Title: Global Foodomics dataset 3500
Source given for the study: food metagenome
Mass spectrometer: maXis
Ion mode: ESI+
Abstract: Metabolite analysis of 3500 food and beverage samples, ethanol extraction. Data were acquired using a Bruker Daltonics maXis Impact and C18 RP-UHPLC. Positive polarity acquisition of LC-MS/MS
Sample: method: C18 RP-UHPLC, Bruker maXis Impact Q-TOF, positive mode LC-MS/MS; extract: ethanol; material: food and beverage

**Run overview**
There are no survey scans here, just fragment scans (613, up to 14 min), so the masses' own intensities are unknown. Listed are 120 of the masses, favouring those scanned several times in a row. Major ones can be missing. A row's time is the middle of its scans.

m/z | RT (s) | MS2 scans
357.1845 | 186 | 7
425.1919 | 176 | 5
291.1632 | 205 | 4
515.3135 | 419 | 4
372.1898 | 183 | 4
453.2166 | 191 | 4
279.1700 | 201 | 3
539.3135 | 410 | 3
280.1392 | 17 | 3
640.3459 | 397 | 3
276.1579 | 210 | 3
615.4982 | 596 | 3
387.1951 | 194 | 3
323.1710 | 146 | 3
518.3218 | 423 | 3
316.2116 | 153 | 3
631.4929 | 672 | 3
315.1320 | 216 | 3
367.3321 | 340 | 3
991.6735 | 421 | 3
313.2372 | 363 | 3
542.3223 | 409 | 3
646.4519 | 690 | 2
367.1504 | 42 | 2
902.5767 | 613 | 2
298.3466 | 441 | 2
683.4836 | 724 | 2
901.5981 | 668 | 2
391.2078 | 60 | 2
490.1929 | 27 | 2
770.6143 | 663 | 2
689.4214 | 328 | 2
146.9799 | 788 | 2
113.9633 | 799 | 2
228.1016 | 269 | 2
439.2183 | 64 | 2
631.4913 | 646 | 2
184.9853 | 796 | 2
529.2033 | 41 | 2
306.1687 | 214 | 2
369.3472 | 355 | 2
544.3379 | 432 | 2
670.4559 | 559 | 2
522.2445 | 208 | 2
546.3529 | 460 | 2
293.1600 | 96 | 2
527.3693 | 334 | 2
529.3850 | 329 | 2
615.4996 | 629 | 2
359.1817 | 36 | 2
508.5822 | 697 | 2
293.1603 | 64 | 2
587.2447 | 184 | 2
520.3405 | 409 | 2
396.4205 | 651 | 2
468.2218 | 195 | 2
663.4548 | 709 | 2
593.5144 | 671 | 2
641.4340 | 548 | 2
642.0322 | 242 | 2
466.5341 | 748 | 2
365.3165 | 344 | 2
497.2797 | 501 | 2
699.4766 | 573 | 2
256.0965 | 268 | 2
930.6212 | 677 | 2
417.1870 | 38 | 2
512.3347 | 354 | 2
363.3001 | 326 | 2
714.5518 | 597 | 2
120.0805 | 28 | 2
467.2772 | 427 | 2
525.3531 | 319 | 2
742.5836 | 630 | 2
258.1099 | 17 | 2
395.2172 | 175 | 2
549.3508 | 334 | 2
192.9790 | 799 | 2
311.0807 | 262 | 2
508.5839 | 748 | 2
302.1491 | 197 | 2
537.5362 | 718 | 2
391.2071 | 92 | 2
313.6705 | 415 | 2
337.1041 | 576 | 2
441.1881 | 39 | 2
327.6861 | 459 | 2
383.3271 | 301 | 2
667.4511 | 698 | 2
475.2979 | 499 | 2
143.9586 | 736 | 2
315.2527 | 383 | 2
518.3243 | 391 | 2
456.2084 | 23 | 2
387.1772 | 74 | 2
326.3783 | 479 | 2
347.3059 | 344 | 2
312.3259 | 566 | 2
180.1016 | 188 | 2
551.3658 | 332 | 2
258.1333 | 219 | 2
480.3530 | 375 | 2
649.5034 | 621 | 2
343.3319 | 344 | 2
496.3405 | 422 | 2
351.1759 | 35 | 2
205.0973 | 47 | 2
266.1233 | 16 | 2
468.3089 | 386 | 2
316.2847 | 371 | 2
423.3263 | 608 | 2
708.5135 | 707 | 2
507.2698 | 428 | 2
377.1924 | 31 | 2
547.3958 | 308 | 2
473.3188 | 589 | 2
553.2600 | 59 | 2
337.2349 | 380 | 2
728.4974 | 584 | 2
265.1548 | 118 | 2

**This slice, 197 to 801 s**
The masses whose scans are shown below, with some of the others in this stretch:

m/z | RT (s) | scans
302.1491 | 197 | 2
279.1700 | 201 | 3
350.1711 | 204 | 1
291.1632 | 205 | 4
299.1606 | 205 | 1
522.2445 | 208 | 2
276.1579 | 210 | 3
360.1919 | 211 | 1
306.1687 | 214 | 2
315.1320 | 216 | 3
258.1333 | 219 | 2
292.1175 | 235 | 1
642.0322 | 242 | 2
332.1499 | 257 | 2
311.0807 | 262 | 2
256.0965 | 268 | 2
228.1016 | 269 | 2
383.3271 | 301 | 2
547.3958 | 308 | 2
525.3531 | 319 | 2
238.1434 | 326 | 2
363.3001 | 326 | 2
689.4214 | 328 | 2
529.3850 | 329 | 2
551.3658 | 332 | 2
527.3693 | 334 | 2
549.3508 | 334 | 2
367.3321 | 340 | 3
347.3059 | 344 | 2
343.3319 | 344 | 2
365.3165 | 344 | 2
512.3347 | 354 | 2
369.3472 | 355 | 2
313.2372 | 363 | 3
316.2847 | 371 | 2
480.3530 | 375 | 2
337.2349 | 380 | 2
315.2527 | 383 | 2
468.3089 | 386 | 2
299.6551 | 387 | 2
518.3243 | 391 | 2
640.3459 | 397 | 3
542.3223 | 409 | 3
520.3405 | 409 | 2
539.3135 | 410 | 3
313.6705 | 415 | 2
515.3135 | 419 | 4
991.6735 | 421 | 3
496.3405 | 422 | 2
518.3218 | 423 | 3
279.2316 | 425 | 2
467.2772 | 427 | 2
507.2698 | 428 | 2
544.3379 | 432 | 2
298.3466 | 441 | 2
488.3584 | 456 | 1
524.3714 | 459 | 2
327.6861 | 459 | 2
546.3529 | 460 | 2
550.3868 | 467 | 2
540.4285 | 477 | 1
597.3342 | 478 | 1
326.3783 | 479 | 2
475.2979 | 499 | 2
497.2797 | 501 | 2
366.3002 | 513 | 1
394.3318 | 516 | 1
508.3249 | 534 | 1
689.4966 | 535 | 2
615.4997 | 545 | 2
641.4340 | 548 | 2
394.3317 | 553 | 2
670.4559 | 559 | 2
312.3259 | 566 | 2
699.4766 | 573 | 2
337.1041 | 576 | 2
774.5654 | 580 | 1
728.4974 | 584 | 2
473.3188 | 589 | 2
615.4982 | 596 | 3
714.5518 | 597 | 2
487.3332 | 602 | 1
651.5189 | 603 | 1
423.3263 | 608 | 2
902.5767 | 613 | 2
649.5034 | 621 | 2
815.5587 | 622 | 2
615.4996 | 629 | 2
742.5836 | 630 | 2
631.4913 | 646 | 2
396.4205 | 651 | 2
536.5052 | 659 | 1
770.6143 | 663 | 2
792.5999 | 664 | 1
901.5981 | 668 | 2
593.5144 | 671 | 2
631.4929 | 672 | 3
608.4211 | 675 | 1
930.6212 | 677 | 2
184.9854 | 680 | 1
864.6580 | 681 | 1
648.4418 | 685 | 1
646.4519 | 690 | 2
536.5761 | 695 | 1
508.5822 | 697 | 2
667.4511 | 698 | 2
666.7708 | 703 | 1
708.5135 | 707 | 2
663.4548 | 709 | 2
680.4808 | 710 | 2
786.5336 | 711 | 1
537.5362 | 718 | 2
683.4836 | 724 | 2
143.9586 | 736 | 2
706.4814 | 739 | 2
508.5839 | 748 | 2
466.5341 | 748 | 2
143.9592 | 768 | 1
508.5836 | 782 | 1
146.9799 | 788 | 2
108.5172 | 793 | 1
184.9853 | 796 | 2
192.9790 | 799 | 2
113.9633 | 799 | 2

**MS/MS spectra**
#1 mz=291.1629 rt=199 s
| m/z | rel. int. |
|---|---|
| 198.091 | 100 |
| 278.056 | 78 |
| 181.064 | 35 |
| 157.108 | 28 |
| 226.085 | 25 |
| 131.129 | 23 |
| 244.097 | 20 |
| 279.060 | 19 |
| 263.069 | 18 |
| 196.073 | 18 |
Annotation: Fragments with one fitting formula: 131.129 C5H15N4+. No confident formula. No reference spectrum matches.

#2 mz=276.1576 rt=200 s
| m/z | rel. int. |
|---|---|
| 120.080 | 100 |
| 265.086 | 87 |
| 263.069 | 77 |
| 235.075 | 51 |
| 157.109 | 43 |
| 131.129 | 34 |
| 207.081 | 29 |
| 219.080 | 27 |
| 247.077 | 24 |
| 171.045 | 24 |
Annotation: Fragments with one fitting formula: 131.129 C5H15N4+, 120.080 C8H10N+. No confident formula. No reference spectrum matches.

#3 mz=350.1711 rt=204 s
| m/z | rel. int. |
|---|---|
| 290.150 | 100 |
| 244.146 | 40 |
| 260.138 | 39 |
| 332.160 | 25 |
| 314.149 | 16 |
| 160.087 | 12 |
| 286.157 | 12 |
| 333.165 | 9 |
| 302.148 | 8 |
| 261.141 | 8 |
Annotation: Likely formula C17H23N3O5 ([M+H]+, ion C17H24N3O5+). Estimated probability 0.94.
Annotated peaks: 160.087 C9H10N3+; 244.146 C16H20O2+•; 260.138 C14H18N3O2+ loss of C3H6O3; 290.150 C15H20N3O3+ loss of C2H4O2; 302.148 C16H20N3O3+ loss of CH4O2; 314.149 C17H20N3O3+ loss of 2 H2O; 332.160 C17H22N3O4+ loss of H2O

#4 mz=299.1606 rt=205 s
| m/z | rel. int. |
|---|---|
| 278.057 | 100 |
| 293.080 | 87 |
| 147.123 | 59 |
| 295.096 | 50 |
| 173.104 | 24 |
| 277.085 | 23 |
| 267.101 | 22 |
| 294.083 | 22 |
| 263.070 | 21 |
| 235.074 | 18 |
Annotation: No confident formula. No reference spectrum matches.

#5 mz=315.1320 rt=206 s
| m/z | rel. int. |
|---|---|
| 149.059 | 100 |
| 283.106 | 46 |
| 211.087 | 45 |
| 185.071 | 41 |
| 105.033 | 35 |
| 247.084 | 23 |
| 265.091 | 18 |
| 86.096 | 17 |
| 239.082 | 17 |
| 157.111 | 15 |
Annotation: Likely metal adduct ion. Estimated probability 0.55.

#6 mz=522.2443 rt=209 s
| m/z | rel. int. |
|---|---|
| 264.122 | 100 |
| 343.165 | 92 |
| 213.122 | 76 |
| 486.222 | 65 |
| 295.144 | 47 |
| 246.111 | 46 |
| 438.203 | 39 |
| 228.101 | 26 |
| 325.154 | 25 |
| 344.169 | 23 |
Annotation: Likely formula C25H35N3O9 ([M+H]+, ion C25H36N3O9+). Estimated probability 0.93.
Possible structures for C25H35N3O9 [M+H]+ (probability): 0.14 O=C(CNC(Cc1ccccc1)C(=O)N1CCCC1C(=O)N1CCCC1C(=O)O)C(O)C(O)C(O)CO (in silico); 0.04 O=C(O)C1CCCN1C(=O)C1CCCN1C(=O)C(Cc1ccccc1)NCC1(O)OC(CO)C(O)C1O (in silico); 0.82 none of these
Annotated peaks: 213.122 C10H17N2O3+; 228.101 C14H14NO2+; 246.111 C14H16NO3+; 264.122 C14H18NO4+; 295.144 C18H19N2O2+; 325.154 C19H21N2O3+; 343.165 C19H23N2O4+; 438.203 C24H28N3O5+; 486.222 C25H32N3O7+ loss of 2 H2O

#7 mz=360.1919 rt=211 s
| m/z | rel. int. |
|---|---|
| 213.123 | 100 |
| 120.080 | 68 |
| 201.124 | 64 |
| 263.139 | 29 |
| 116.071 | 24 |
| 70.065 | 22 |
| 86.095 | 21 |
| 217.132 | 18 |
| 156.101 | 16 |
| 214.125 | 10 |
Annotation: Likely Phe-Pro-Pro, NC(Cc1ccccc1)C(=O)N1CCCC1C(=O)N1CCCC1C(=O)O or a close isomer (C19H25N3O4, [M+H]+). Estimated probability 0.77.
Annotated peaks: 70.065 C4H8N+; 86.095 C5H12N+; 116.071 C5H10NO2+; 120.080 C8H10N+; 156.101 C8H14NO2+; 213.123 C10H17N2O3+; 217.132 C13H17N2O+; 263.139 C14H19N2O3+ loss of C5H7NO

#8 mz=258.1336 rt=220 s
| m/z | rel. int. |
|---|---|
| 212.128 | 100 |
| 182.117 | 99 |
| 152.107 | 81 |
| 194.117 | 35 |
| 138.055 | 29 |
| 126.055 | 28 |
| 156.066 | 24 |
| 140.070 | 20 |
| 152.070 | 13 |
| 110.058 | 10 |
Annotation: Likely formula C12H19NO5 ([M+H]+, ion C12H20NO5+). Estimated probability 0.88.
Annotated peaks: 126.055 C6H8NO2+; 138.055 C7H8NO2+; 140.070 C7H10NO2+; 152.070 C8H10NO2+; 152.107 C9H14NO+; 156.066 C7H10NO3+; 182.117 C10H16NO2+ loss of C2H4O3; 194.117 C11H16NO2+ loss of CH2O2 + H2O; 212.128 C11H18NO3+ loss of CH2O2

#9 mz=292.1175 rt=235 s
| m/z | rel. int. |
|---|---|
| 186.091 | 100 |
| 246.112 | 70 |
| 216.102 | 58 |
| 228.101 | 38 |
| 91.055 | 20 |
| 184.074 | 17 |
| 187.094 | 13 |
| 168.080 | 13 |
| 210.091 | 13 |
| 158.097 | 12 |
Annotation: Likely formula C15H17NO5 ([M+H]+, ion C15H18NO5+). Estimated probability 0.81.
Annotated peaks: 91.055 C7H7+; 158.097 C11H12N+; 168.080 C12H10N+; 186.091 C12H12NO+; 210.091 C14H12NO+; 216.102 C13H14NO2+ loss of C2H4O3; 228.101 C14H14NO2+ loss of CH2O2 + H2O; 246.112 C14H16NO3+ loss of CH2O2

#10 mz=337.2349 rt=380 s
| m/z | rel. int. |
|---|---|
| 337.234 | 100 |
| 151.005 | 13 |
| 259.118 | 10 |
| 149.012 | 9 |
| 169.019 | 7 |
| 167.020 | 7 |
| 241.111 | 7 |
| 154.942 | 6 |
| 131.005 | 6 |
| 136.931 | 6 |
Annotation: Tentative composition C18H34NaO4+. This scan alone may not settle the call.

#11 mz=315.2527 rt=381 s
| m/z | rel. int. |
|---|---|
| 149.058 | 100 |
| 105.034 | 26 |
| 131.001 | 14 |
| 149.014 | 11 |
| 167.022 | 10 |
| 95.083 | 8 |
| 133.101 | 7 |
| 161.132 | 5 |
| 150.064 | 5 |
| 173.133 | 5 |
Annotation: The ion is C18H35O4+. This scan alone may not settle the call.

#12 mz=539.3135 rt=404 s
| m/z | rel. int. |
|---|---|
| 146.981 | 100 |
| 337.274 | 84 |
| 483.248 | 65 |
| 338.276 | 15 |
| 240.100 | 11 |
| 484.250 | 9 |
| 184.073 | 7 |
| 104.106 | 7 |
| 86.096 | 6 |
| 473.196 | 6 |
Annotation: Mass differences fit C4H8 to 483.248. Fragments with one fitting formula: 86.096 C5H12N+. No confident formula. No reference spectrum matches.

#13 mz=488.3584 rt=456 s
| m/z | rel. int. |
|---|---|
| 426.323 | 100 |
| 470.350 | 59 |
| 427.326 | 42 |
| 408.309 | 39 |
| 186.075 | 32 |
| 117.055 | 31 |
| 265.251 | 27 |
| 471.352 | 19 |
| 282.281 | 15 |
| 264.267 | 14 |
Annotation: Fragments with one fitting formula: 117.055 C5H9O3+. No confident formula. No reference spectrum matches.

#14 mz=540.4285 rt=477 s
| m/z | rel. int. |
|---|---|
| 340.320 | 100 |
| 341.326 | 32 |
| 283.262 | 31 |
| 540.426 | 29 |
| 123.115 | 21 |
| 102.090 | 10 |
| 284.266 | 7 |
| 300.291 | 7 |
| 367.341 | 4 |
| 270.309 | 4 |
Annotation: Likely formula C31H57NO6 ([M+H]+, ion C31H58NO6+). Estimated probability 0.81.
Possible structures for C31H57NO6 [M+H]+ (probability): 0.23 CCCCCCCCCCCCCCCC(=O)OCCN1C(C)(C)CC(OC(=O)CCC(=O)O)CC1(C)C (in silico); 0.77 none of these
Annotated peaks: 283.262 C18H35O2+; 340.320 C21H42NO2+; 540.426 C31H58NO6+ (precursor)

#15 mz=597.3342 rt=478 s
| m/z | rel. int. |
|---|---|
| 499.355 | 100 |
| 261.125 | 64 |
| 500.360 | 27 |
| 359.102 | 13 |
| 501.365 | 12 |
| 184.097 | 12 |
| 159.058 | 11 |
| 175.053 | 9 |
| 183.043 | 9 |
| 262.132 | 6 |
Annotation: Tentatively hexadecanoyl-4'-phosphopantetheine, CCCCCCCCCCCCCCCC(=O)SCCNC(=O)CCNC(=O)C(O)C(C)(C)COP(=O)(O)O or a related isomer (C27H53N2O8PS, [M+H]+). Estimated probability 0.64.
Annotated peaks: 159.058 C6H11N2OS+; 184.097 C9H14NO3+; 359.102 C11H24N2O7PS+; 499.355 C27H51N2O4S+ loss of H3PO4

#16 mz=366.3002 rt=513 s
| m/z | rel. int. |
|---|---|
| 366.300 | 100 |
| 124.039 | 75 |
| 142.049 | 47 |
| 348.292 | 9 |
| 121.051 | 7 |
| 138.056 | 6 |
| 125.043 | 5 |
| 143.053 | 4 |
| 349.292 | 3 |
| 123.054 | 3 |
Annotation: Tentative composition C22H40NO3+. This ion alone may not settle the call. Estimated probability 0.60.

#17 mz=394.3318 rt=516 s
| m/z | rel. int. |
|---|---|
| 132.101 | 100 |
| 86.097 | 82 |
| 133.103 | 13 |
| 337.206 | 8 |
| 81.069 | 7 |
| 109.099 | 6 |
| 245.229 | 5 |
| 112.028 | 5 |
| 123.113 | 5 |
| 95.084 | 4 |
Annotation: Likely the lipid FA 18:2 amide of leucine (C24H43NO3, [M+H]+). This scan alone may not settle the call. Estimated probability 0.73.
Annotated peaks: 81.069 C6H9+; 86.097 C5H12N+; 132.101 C6H14NO2+

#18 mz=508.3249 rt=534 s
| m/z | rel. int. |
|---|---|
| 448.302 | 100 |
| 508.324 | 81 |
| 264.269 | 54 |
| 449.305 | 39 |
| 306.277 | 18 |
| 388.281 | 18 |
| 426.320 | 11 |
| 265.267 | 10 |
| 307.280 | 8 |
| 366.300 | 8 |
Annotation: Tentatively [(2S,3S,4R)-2-acetamido-3,4-diacetyloxyoctadecyl] acetate, CCCCCCCCCCCCCCC(OC(C)=O)C(OC(C)=O)C(COC(C)=O)NC(C)=O or a related isomer (C26H47NO7, [M+Na]+). Estimated probability 0.50.
Possible structures for C26H47NO7 [M+Na]+ (probability): 0.33 [(2S,3S,4R)-2-acetamido-3,4-diacetyloxyoctadecyl] acetate, CCCCCCCCCCCCCCC(OC(C)=O)C(OC(C)=O)C(COC(C)=O)NC(C)=O; 0.07 CC(=O)NC(COC(C)=O)C(OC(C)=O)C(CCCCCCCCCCCC(C)C)OC(C)=O (in silico); 0.05 [(2R,3R,6S)-2-acetamido-3,6-diacetyloxyoctadecyl] acetate, CCCCCCCCCCCCC(CCC(OC(C)=O)C(COC(C)=O)NC(C)=O)OC(C)=O; 0.55 none of these
Annotated peaks: 264.269 C18H34N+; 366.300 C22H40NO3+; 388.281 C22H39NNaO3+; 426.320 C24H44NO5+ loss of C2H3NaO2; 448.302 C24H43NNaO5+ loss of C2H4O2; 508.324 C26H47NNaO7+ (precursor)

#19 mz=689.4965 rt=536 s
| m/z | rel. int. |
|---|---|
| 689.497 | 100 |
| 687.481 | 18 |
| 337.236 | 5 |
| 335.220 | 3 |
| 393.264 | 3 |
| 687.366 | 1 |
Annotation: Ranked ion formulas (unconfirmed): C41H69O8+, score 0.18. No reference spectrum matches.

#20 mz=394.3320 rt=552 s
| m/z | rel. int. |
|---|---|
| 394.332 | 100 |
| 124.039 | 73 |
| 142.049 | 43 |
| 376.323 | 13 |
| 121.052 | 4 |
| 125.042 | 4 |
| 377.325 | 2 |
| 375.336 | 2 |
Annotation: Tentative composition C24H44NO3+. Estimated probability 0.53.
Annotated peaks: 124.039 C6H6NO2+; 142.049 C6H8NO3+; 394.332 C24H44NO3+ (precursor)

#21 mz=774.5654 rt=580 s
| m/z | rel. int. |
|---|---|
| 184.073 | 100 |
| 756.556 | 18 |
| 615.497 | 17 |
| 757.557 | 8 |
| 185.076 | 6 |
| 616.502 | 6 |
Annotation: Tentatively the lipid PC 34:2;O (C42H80NO9P, [M+H]+). Estimated probability 0.80.
Annotated peaks: 184.073 C5H15NO4P+; 615.497 C39H67O5+; 756.556 C42H79NO8P+ loss of H2O

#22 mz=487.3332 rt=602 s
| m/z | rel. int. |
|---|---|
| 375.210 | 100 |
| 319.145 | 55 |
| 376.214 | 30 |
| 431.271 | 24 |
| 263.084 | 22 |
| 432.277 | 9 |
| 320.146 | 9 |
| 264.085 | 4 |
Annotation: Likely formula C30H47O3P ([M+H]+, ion C30H48O3P+).

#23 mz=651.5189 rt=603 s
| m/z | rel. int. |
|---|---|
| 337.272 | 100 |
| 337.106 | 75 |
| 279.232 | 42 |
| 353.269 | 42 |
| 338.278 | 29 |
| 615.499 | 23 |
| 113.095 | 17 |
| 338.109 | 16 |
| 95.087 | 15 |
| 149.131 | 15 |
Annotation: Tentative composition C39H71O7+.
Annotated peaks: 113.095 C7H13O+; 279.232 C18H31O2+; 337.272 C21H37O3+; 353.269 C21H37O4+; 615.499 C39H67O5+ loss of 2 H2O

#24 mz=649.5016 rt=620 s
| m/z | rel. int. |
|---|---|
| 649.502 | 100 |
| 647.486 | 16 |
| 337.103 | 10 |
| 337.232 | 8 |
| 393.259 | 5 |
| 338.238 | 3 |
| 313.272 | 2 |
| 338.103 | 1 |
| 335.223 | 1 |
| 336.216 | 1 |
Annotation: Tentative composition C37H70NaO7+.

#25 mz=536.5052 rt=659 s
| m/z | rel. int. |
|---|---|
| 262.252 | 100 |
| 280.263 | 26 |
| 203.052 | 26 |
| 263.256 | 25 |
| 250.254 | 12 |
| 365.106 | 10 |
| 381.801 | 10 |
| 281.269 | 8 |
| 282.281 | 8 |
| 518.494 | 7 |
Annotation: Likely formula C34H65NO3 ([M+H]+, ion C34H66NO3+). This scan alone may not settle the call. Estimated probability 0.81.
Annotated peaks: 262.252 C18H32N+; 280.263 C18H34NO+; 518.494 C34H64NO2+ loss of H2O

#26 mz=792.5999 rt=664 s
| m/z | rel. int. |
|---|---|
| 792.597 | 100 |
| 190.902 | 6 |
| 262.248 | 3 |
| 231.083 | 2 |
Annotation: The ion is C44H83NNaO9+. This ion alone may not settle the call.

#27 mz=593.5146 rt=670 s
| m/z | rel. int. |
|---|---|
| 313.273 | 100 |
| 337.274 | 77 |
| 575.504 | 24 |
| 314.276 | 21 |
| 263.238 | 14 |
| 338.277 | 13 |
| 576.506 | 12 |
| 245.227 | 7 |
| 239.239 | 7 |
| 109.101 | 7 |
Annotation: Tentative composition C37H69O5+.
Annotated peaks: 109.101 C8H13+; 313.273 C19H37O3+; 337.274 C21H37O3+; 575.504 C37H67O4+ loss of H2O

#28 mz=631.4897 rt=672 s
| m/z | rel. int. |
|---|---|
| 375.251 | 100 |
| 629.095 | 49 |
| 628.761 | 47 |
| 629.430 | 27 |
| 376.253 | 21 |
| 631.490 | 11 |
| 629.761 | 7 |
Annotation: Tentative composition C37H68NaO6+.

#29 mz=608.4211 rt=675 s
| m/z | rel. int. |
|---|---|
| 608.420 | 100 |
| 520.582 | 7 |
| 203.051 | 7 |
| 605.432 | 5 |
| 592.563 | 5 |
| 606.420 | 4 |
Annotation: Tentative composition C36H60NNaO3P+. This ion alone may not settle the call.

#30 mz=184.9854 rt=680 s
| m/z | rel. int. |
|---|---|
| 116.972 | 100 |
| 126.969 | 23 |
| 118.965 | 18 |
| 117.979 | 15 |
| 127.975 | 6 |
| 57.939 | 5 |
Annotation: Likely inorganic or metal-containing ion. Estimated probability 0.80.

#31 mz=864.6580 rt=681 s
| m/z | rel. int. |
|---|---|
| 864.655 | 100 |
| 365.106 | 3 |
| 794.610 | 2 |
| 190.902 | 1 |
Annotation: Tentatively the lipid HexCer 42:2;O4 (C48H91NO10, [M+Na]+). This ion alone may not settle the call. Estimated probability 0.69.

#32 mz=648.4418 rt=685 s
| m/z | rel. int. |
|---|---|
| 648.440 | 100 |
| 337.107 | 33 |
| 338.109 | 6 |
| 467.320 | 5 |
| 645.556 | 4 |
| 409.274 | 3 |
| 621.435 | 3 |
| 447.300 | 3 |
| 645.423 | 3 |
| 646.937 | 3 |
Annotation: Tentative composition C39H63NNaO3S+. This scan alone may not settle the call.

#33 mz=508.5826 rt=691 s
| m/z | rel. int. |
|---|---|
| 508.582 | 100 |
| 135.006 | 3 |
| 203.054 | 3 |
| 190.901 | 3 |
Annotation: Tentative composition C35H74N+. This scan alone may not settle the call.

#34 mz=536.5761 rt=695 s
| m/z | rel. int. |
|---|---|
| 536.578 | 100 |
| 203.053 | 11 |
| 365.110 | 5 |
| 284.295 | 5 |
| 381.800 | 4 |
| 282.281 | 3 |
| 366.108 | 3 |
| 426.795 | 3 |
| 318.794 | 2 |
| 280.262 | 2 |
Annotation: Tentative composition C36H74NO+. This scan alone may not settle the call.

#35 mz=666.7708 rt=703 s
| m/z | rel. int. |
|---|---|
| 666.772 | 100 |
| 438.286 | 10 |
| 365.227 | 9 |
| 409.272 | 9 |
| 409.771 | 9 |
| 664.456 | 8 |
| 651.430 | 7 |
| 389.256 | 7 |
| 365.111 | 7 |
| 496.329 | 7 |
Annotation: Likely inorganic or metal-containing ion. This scan alone may not settle the call. Estimated probability 0.78.

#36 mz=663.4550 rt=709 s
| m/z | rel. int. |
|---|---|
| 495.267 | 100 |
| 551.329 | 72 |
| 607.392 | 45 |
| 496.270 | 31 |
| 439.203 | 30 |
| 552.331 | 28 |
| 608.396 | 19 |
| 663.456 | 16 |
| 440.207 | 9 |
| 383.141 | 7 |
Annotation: C42H63O4P, seen as [M+H]+. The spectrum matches Tris(2,4-di-tert-butylphenyl)phosphate, CC(C)(C)c1ccc(OP(=O)(Oc2ccc(C(C)(C)C)cc2C(C)(C)C)Oc2ccc(C(C)(C)C)cc2C(C)(C)C)c(C(C)(C)C)c1 (MSI level 2). Regioisomers cannot be ruled out by MS2.
Annotated peaks: 383.141 C22H24O4P+; 439.203 C26H32O4P+; 495.267 C30H40O4P+; 551.329 C34H48O4P+; 607.392 C38H56O4P+ loss of C4H8; 663.456 C42H64O4P+ (precursor)

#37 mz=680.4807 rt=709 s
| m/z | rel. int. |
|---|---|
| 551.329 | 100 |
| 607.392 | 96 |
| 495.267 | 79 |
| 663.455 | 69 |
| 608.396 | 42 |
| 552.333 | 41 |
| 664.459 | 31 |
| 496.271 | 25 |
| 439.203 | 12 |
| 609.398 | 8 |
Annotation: Appears at about the same time as scan 36, and the two masses fit one molecule, C42H63O4P, as [M+H]+ there and [M+NH4]+ here. Likely Tris(2,4-di-tert-butylphenyl)phosphate, CC(C)(C)c1ccc(OP(=O)(Oc2ccc(C(C)(C)C)cc2C(C)(C)C)Oc2ccc(C(C)(C)C)cc2C(C)(C)C)c(C(C)(C)C)c1 (C42H63O4P, [M+NH4]+). Estimated probability 0.80.
Possible structures for C42H63O4P [M+NH4]+ (probability): 0.80 Tris(2,4-di-tert-butylphenyl)phosphate, CC(C)(C)c1ccc(OP(=O)(Oc2ccc(C(C)(C)C)cc2C(C)(C)C)Oc2ccc(C(C)(C)C)cc2C(C)(C)C)c(C(C)(C)C)c1; 0.20 none of these
Annotated peaks: 439.203 C26H32O4P+; 551.329 C34H48O4P+; 607.392 C38H56O4P+ loss of C4H11N; 663.455 C42H64O4P+ loss of NH3

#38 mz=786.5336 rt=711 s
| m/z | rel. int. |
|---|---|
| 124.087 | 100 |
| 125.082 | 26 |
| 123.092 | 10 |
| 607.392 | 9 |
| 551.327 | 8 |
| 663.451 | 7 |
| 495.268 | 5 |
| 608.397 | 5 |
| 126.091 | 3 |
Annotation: Fragments with one fitting formula: 125.082 C5H9N4+, 124.087 C6H10N3+, 123.092 C7H11N2+. No confident formula. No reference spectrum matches.

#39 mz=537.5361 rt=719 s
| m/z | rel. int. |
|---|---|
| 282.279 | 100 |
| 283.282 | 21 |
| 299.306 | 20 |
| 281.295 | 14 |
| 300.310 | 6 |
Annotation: Tentatively N-[2-(hexadecanoylamino)ethyl]hexadecanamide, CCCCCCCCCCCCCCCC(=O)NCCNC(=O)CCCCCCCCCCCCCCC or a related isomer (C34H68N2O2, [M+H]+). Estimated probability 0.68.
Annotated peaks: 281.295 C18H37N2+; 282.279 C18H36NO+; 299.306 C18H39N2O+

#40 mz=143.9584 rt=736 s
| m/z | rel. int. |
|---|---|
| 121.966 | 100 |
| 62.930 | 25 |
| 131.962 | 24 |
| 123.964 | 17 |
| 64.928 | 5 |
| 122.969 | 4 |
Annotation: Likely inorganic or metal-containing ion. Estimated probability 0.80.

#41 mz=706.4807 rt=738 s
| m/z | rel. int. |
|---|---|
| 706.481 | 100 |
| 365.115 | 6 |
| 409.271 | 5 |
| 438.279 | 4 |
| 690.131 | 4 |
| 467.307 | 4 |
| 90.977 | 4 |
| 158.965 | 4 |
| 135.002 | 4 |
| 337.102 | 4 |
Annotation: Tentative composition C40H69NO7P+. This scan alone may not settle the call.

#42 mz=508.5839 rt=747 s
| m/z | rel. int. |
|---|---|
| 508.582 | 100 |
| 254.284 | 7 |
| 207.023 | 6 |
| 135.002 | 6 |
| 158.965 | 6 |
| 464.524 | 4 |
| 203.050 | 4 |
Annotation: Tentative composition C35H74N+. This scan alone may not settle the call.

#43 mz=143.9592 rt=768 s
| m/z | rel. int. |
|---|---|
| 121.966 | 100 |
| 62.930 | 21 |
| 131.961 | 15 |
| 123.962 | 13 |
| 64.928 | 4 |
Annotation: Likely inorganic or metal-containing ion. Estimated probability 0.80.

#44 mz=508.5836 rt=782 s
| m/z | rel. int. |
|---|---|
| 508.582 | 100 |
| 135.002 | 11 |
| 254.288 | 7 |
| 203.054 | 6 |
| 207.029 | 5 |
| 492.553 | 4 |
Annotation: Tentative composition C35H74N+. This scan alone may not settle the call.

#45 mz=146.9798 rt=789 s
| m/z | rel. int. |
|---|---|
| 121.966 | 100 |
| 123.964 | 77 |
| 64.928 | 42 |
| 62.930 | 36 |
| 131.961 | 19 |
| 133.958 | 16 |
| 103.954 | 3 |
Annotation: Likely inorganic or metal-containing ion. Estimated probability 0.80.

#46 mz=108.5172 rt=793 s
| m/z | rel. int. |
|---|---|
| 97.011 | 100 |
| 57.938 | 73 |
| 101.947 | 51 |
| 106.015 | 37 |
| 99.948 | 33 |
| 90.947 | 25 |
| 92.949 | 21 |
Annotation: Likely inorganic or metal-containing ion. This scan alone may not settle the call. Estimated probability 0.78.

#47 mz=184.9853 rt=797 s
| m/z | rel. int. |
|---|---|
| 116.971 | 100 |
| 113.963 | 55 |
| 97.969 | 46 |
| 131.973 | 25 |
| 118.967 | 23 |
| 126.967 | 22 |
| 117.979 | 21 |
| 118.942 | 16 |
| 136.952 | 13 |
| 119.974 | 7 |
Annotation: Likely inorganic or metal-containing ion. This scan alone may not settle the call. Estimated probability 0.78.

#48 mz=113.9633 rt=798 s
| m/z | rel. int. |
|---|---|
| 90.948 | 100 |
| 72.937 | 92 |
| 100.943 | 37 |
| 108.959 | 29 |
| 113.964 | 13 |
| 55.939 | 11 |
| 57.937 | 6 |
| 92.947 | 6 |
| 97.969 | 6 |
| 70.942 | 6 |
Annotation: Likely inorganic or metal-containing ion. Estimated probability 0.80.

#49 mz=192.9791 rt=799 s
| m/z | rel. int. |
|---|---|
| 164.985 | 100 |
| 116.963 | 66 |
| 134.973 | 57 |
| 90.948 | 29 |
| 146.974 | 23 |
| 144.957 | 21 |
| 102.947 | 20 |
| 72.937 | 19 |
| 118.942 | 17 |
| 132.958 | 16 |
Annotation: Likely inorganic or metal-containing ion. Estimated probability 0.80.

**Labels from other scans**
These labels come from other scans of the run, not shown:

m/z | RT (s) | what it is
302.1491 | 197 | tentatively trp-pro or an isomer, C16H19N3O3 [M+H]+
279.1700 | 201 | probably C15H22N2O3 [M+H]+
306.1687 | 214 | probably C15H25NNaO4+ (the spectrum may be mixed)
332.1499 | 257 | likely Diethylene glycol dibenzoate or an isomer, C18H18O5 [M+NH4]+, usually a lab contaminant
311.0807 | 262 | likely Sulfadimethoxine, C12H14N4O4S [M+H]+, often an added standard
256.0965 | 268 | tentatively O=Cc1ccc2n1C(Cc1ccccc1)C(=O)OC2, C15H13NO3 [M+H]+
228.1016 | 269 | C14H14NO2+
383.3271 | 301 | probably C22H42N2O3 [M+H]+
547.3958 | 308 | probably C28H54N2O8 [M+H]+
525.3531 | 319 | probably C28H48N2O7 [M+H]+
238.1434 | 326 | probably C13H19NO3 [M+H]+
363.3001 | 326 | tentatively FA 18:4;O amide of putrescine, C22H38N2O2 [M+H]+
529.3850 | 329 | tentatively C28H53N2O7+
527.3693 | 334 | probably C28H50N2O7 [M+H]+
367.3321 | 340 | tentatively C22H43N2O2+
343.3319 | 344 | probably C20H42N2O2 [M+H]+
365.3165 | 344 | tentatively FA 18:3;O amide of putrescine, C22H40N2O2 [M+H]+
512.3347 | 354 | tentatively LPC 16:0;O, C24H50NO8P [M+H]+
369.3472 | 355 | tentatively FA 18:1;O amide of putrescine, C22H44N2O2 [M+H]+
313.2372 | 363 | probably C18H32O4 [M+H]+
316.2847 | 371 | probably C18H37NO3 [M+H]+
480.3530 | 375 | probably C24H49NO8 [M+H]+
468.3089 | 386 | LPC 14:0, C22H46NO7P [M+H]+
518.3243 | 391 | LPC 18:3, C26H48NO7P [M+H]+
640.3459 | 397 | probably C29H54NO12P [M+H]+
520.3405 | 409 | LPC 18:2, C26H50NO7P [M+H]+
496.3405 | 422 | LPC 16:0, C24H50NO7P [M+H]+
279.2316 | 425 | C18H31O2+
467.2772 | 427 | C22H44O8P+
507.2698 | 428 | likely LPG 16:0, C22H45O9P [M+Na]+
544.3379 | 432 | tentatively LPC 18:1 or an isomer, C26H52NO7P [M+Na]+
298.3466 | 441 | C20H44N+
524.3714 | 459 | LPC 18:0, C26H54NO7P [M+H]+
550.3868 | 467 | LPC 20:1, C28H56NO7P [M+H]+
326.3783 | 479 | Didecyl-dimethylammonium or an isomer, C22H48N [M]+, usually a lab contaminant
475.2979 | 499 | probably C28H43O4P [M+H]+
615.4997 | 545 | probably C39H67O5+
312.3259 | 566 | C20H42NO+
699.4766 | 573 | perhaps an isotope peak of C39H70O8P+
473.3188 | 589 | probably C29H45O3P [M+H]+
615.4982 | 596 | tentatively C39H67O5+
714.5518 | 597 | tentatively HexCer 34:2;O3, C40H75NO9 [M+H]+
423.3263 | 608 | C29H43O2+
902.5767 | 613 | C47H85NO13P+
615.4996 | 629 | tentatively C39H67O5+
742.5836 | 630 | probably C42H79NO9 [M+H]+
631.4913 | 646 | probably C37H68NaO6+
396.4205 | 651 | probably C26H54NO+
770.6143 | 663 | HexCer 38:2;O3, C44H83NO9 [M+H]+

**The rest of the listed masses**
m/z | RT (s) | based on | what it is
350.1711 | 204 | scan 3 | probably C17H23N3O5 [M+H]+
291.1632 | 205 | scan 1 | unlabelled
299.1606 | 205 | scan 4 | unlabelled
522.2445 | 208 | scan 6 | probably C25H35N3O9 [M+H]+
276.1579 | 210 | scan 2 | unlabelled
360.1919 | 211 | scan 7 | likely Phe-Pro-Pro or an isomer, C19H25N3O4 [M+H]+
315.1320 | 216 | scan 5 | probably a metal adduct ion
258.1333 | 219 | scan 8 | probably C12H19NO5 [M+H]+
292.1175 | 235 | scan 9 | probably C15H17NO5 [M+H]+
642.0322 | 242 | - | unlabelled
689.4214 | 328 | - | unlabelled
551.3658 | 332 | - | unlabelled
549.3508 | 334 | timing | probably [M+Na]+ of the molecule that gives 527.3693 (C28H50N2O7)
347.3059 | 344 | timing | probably [M+H-H2O]+ of the molecule that gives 365.3165 (tentatively FA 18:3;O amide of putrescine)
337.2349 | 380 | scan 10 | tentatively C18H34NaO4+
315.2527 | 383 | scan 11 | probably C18H35O4+
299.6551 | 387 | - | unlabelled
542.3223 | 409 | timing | probably [M+Na]+ of the molecule that gives 520.3405 (LPC 18:2)
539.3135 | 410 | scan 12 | unlabelled
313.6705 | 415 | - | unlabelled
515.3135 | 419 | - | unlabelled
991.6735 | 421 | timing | probably [2M+H]+ of the molecule that gives 496.3405 (LPC 16:0)
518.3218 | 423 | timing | probably [M+Na]+ of the molecule that gives 496.3405 (LPC 16:0)
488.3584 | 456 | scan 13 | unlabelled
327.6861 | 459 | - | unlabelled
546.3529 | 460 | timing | probably [M+Na]+ of the molecule that gives 524.3714 (LPC 18:0)
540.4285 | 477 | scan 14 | probably C31H57NO6 [M+H]+
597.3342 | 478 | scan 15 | tentatively hexadecanoyl-4'-phosphopantetheine or an isomer, C27H53N2O8PS [M+H]+
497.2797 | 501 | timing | probably [M+Na]+ of the molecule that gives 475.2979 (C28H43O4P)
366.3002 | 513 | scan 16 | tentatively C22H40NO3+
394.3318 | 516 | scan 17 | likely FA 18:2 amide of leucine, C24H43NO3 [M+H]+
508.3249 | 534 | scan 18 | tentatively [(2S,3S,4R)-2-acetamido-3,4-diacetyloxyoctadecyl] acetate or an isomer, C26H47NO7 [M+Na]+
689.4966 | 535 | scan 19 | unlabelled
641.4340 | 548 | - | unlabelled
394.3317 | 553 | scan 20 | tentatively C24H44NO3+
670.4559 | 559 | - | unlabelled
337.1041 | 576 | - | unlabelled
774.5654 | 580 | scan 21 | tentatively PC 34:2;O, C42H80NO9P [M+H]+
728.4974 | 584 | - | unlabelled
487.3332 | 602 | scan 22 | probably C30H47O3P [M+H]+
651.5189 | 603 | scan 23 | tentatively C39H71O7+
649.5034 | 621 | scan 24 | tentatively C37H70NaO7+
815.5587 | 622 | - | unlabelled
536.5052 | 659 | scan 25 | probably C34H65NO3 [M+H]+
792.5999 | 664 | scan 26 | probably C44H83NNaO9+
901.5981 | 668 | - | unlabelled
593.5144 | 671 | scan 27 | tentatively C37H69O5+
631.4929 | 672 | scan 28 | tentatively C37H68NaO6+
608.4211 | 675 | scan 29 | tentatively C36H60NNaO3P+
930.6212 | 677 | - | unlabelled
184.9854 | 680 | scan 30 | probably an inorganic or metal-containing ion
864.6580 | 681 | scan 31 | tentatively HexCer 42:2;O4, C48H91NO10 [M+Na]+
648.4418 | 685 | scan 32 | tentatively C39H63NNaO3S+
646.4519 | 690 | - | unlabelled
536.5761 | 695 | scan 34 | tentatively C36H74NO+
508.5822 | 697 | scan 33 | tentatively C35H74N+
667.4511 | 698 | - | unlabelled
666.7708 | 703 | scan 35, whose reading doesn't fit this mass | unlabelled
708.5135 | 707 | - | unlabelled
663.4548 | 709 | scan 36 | putatively Tris(2,4-di-tert-butylphenyl)phosphate, C42H63O4P [M+H]+, usually a lab contaminant
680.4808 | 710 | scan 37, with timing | probably [M+NH4]+ of the molecule that gives 663.4548 (putatively Tris(2,4-di-tert-butylphenyl)phosphate), usually a lab contaminant
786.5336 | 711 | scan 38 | unlabelled
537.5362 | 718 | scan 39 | tentatively N-[2-(hexadecanoylamino)ethyl]hexadecanamide or an isomer, C34H68N2O2 [M+H]+, usually a lab contaminant
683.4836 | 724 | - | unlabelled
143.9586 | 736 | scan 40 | probably an inorganic or metal-containing ion
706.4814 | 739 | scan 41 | tentatively C40H69NO7P+
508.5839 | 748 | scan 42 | tentatively C35H74N+
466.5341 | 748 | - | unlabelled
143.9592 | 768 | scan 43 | probably an inorganic or metal-containing ion
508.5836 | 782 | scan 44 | tentatively C35H74N+
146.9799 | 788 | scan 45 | probably an inorganic or metal-containing ion
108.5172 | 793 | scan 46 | probably an inorganic or metal-containing ion
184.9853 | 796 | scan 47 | probably an inorganic or metal-containing ion
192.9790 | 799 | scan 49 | probably an inorganic or metal-containing ion
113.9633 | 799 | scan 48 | probably an inorganic or metal-containing ion

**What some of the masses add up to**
- At 334 s, 2 masses probably come from one molecule, C28H50N2O7: 527.3693 [M+H]+ and 549.3508 [M+Na]+.
- At 344 s, 2 masses probably come from one molecule, tentatively FA 18:3;O amide of putrescine (C22H40N2O2): 365.3165 [M+H]+ and 347.3059 [M+H-H2O]+.
- At 409 s, 2 masses probably come from one molecule, LPC 18:2 (C26H50NO7P): 520.3405 [M+H]+ and 542.3223 [M+Na]+.
- At 422 s, 3 masses probably come from one molecule, LPC 16:0 (C24H50NO7P): 496.3405 [M+H]+, 518.3218 [M+Na]+ and 991.6735 [2M+H]+.
- At 459 s, 2 masses probably come from one molecule, LPC 18:0 (C26H54NO7P): 524.3714 [M+H]+ and 546.3529 [M+Na]+.
- At 499 s, 2 masses probably come from one molecule, C28H43O4P: 475.2979 [M+H]+ and 497.2797 [M+Na]+.
- At 709 s, 2 masses probably come from one molecule, putatively Tris(2,4-di-tert-butylphenyl)phosphate (C42H63O4P), usually a lab contaminant: 663.4548 [M+H]+ and 680.4808 [M+NH4]+.